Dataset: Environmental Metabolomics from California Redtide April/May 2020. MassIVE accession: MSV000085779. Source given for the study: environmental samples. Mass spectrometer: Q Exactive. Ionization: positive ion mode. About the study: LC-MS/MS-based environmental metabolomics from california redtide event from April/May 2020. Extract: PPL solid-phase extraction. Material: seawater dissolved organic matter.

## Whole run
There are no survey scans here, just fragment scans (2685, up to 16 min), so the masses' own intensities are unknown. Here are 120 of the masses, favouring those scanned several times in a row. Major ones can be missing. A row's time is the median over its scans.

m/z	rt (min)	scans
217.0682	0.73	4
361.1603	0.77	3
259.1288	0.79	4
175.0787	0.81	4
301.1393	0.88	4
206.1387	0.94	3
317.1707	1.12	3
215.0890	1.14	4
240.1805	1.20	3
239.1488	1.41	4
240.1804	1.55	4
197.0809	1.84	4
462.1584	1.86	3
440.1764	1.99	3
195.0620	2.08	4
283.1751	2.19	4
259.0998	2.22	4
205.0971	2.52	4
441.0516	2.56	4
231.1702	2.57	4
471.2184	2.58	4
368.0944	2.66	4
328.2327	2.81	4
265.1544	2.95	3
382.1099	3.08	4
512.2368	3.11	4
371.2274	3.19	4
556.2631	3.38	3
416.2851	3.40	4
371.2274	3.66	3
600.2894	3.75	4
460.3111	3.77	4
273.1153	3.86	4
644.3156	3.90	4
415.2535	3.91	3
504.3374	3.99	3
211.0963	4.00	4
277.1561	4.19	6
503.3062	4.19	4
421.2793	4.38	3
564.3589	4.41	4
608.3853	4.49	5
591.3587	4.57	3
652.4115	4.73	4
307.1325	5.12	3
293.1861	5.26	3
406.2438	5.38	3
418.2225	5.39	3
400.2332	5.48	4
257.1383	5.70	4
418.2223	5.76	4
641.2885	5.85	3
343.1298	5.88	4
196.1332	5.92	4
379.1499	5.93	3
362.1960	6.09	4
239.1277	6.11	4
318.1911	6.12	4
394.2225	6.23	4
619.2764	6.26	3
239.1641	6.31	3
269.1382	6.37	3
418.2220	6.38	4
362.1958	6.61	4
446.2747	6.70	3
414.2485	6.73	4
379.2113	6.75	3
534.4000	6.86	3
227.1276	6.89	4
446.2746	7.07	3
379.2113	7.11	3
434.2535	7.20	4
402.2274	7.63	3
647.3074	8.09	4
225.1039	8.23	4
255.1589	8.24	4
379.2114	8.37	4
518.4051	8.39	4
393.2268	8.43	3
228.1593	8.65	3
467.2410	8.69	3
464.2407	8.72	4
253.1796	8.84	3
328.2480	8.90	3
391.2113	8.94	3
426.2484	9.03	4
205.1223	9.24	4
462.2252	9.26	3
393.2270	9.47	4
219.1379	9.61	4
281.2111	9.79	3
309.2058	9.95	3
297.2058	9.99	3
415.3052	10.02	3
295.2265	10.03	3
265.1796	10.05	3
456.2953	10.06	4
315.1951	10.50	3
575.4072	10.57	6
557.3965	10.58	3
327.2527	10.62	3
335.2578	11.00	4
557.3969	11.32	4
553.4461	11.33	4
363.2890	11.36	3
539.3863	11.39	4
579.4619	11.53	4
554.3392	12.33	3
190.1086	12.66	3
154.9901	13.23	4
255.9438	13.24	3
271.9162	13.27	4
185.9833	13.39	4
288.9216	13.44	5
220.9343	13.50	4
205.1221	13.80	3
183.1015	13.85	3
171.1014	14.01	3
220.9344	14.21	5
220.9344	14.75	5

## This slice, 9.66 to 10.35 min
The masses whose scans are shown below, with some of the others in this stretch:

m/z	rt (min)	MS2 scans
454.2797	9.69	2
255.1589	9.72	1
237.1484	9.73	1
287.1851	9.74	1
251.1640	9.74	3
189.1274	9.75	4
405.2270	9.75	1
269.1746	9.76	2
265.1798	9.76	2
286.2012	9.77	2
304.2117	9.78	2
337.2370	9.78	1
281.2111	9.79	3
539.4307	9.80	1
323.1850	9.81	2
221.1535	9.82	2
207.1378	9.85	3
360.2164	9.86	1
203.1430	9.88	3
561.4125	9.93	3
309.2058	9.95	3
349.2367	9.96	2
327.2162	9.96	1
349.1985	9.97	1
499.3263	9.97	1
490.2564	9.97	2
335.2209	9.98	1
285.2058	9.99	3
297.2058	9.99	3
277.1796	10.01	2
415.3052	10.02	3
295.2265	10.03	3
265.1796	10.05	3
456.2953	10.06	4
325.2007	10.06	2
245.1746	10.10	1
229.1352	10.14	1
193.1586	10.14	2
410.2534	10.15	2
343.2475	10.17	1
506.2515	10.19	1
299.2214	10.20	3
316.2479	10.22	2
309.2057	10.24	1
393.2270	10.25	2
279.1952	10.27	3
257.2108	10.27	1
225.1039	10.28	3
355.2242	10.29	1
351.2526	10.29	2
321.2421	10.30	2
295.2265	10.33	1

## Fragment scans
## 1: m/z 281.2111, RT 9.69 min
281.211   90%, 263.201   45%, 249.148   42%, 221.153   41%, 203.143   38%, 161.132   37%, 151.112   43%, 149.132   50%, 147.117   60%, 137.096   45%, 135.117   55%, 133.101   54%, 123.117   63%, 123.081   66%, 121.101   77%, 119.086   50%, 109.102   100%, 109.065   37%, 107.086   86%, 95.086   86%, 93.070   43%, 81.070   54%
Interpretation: The ion is C17H29O3+. Estimated probability 0.99.

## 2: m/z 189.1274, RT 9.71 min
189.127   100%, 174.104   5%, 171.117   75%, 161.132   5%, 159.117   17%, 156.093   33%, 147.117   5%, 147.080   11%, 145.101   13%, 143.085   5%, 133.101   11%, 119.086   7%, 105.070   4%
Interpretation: The ion is C13H17O+. Estimated probability 1.00.

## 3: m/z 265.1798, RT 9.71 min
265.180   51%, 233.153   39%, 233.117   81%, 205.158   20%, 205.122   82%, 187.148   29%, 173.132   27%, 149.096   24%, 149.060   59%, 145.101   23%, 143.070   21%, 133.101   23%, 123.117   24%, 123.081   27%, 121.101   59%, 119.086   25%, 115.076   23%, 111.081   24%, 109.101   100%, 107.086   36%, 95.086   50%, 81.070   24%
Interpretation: The ion is C16H25O3+. Estimated probability 0.97.

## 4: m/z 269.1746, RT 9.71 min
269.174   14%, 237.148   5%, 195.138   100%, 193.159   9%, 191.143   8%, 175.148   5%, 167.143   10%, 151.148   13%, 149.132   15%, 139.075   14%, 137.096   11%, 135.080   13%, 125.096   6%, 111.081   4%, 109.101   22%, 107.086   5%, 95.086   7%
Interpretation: C15H25O4+; most likely C15H24O4 as [M+H]+. No structure assigned. Estimated probability 0.91.

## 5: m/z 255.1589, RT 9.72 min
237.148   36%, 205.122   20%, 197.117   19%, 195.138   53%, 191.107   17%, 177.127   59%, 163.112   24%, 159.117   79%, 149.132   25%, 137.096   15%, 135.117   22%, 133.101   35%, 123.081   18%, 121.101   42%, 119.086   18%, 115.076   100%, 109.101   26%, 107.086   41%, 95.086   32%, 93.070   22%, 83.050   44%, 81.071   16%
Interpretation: The ion is C14H23O4+. Estimated probability 0.99.

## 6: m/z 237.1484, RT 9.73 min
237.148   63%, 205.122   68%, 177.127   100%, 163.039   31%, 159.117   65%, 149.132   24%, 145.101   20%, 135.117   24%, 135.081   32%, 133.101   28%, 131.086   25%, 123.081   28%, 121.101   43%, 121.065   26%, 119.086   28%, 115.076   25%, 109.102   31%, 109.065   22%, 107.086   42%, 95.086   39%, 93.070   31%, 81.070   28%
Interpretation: The ion is C14H21O3+. Estimated probability 1.00.

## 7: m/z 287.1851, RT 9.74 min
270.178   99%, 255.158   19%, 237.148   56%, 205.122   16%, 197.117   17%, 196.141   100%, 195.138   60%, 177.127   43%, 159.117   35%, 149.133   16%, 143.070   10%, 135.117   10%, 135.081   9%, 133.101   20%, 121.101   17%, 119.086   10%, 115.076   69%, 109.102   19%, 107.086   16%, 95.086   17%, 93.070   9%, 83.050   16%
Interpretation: C15H27O5+; most likely C15H26O5 as [M+H]+. No structure assigned. Estimated probability 0.85.

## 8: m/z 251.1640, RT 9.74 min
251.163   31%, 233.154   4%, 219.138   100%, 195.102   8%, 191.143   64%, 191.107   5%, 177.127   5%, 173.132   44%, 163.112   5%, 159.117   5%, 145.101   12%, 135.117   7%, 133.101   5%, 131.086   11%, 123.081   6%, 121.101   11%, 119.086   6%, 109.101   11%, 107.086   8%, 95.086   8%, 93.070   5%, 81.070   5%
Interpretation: The ion is C15H23O3+. Estimated probability 1.00.

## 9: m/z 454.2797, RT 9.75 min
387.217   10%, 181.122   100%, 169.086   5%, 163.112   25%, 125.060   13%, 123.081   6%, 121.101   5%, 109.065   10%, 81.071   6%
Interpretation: C24H40NO7+; most likely C24H36O7 as [M+NH4]+. No structure assigned. Estimated probability 0.97.

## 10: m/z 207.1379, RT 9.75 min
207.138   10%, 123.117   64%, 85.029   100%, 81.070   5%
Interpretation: The ion is C13H19O2+. Estimated probability 1.00.

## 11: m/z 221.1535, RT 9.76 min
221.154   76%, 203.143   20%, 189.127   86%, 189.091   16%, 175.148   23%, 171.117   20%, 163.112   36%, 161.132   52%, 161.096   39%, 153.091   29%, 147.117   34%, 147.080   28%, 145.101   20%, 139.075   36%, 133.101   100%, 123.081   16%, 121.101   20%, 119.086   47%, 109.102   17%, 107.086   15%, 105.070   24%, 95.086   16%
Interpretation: The ion is C14H21O2+. Estimated probability 1.00.

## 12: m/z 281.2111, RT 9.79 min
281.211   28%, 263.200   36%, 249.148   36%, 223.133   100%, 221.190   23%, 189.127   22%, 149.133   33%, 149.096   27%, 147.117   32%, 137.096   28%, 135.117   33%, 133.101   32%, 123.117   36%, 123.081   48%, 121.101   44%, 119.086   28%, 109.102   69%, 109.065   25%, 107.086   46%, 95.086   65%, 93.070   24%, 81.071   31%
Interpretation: The ion is C17H29O3+. Estimated probability 1.00.

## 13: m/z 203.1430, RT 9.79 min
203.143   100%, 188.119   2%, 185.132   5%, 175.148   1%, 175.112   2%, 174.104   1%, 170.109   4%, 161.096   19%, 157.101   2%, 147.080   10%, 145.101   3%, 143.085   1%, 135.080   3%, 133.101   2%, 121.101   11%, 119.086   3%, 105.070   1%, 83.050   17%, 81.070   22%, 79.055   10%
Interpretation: The ion is C14H19O+. Estimated probability 1.00.

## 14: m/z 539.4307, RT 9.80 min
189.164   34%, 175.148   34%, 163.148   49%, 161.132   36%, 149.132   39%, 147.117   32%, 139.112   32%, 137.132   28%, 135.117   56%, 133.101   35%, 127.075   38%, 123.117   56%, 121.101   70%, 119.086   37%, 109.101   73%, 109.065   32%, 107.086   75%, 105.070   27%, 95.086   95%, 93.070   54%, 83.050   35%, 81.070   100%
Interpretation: Formula only (level 4): C32H58O6, [M+H]+.

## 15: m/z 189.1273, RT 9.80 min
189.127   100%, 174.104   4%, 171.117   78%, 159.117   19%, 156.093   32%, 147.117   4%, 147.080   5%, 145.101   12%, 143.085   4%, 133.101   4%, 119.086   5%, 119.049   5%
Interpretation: The ion is C13H17O+. Estimated probability 1.00.

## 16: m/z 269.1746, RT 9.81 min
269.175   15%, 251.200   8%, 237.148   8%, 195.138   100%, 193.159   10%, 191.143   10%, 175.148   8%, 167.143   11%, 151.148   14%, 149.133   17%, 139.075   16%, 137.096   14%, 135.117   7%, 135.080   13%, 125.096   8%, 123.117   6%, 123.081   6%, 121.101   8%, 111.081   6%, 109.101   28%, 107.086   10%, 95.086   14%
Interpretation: The ion is C15H25O4+. Estimated probability 1.00.

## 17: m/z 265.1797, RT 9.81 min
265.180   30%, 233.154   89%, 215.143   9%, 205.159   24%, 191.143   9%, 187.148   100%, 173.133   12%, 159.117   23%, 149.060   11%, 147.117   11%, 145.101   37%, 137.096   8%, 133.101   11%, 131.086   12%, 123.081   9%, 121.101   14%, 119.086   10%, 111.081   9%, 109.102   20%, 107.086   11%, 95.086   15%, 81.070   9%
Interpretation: C16H25O3+; most likely C16H24O3 as [M+H]+. No structure assigned. Estimated probability 0.87.

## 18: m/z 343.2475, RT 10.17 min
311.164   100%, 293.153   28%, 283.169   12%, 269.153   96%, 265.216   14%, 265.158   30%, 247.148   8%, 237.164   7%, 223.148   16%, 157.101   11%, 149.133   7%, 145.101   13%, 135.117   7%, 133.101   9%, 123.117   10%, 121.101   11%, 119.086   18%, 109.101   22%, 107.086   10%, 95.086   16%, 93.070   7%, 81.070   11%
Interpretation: Ion formula probably C19H35O5+. Another ion of the same compound would help confirm this. Much of the strong signal is not assigned to this ion.

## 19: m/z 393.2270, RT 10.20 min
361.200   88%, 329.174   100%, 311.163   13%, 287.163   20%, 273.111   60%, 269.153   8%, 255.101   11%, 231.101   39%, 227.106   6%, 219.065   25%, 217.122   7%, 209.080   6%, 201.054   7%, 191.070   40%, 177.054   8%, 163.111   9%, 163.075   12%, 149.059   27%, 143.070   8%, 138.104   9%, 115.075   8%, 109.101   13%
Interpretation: C22H33O6+; most likely C22H32O6 as [M+H]+. No structure assigned.

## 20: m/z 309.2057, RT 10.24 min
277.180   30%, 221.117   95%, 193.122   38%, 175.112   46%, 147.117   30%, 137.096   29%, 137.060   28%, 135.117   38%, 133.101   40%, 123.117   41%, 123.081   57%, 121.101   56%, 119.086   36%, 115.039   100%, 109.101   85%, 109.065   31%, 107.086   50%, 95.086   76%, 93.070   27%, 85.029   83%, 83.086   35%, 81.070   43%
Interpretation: The ion is C18H29O4+. This scan alone may not settle the call. Estimated probability 0.98.

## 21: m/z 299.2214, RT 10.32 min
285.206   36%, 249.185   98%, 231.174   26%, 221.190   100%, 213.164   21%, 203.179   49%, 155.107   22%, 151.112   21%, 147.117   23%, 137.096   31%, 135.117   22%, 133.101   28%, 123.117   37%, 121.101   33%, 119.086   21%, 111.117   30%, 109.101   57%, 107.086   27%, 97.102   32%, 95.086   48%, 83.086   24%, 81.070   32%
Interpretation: A weak lead: FA 16:2;O2 methyl ester, C17H30O4, [M+H]+. Estimated probability 0.52.

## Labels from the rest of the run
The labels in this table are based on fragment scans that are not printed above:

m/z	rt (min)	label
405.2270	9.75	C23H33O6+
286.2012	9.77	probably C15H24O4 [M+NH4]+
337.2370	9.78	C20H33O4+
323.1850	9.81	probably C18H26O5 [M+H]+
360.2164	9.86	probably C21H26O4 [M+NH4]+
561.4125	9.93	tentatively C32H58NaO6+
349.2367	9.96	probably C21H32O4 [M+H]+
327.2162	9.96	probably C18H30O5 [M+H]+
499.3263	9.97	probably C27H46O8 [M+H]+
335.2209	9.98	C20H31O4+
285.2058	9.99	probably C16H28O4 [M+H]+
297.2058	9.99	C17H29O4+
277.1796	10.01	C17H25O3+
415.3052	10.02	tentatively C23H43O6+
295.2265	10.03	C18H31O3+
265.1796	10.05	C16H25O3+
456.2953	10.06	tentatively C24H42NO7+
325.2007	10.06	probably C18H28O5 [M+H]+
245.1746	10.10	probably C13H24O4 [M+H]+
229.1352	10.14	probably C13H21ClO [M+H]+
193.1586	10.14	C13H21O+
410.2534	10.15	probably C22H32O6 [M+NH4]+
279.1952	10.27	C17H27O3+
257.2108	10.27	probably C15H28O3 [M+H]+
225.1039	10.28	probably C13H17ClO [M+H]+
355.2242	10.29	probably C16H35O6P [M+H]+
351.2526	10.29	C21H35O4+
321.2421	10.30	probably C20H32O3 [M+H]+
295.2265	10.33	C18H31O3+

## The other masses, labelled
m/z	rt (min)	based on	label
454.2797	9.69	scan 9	probably C24H36O7 [M+NH4]+
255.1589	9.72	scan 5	C14H23O4+
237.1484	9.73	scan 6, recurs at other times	C14H21O3+ (perhaps background, or a peak's tail)
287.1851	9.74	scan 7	probably C15H26O5 [M+H]+
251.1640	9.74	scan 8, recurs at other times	C15H23O3+ (perhaps background, or a peak's tail)
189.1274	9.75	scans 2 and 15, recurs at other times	C13H17O+ (perhaps background, or a peak's tail)
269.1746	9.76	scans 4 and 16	probably C15H24O4 [M+H]+
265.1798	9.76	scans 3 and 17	probably C16H24O3 [M+H]+
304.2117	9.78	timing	probably [M+NH4]+ of the molecule that gives 287.1851 (C15H26O5)
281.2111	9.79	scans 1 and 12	C17H29O3+
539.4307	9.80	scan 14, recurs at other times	probably C32H58O6 [M+H]+ (perhaps background, or a peak's tail)
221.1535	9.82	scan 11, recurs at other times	C14H21O2+ (perhaps background, or a peak's tail)
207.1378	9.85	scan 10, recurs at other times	C13H19O2+ (perhaps background, or a peak's tail)
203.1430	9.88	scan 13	C14H19O+
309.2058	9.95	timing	probably [M+H-H2O]+ of the molecule that gives 327.2162 (C18H30O5)
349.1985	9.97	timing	probably [M+Na]+ of the molecule that gives 327.2162 (C18H30O5)
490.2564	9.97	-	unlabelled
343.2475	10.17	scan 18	tentatively C19H35O5+ (the spectrum may be mixed)
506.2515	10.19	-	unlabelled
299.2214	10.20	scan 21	tentatively FA 16:2;O2 methyl ester, C17H30O4 [M+H]+
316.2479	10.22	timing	probably [M+NH4]+ of the molecule that gives 299.2214 (tentatively FA 16:2;O2 methyl ester)
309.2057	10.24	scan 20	probably C18H29O4+
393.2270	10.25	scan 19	probably C22H32O6 [M+H]+

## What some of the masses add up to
- At 9.74 min, 2 masses probably come from one molecule, C15H26O5: 287.1851 [M+H]+ and 304.2117 [M+NH4]+.
- At 9.96 min, 3 masses probably come from one molecule, C18H30O5: 327.2162 [M+H]+, 349.1985 [M+Na]+ and 309.2058 [M+H-H2O]+.
- At 10.20 min, 2 masses probably come from one molecule, tentatively FA 16:2;O2 methyl ester (C17H30O4): 299.2214 [M+H]+ and 316.2479 [M+NH4]+.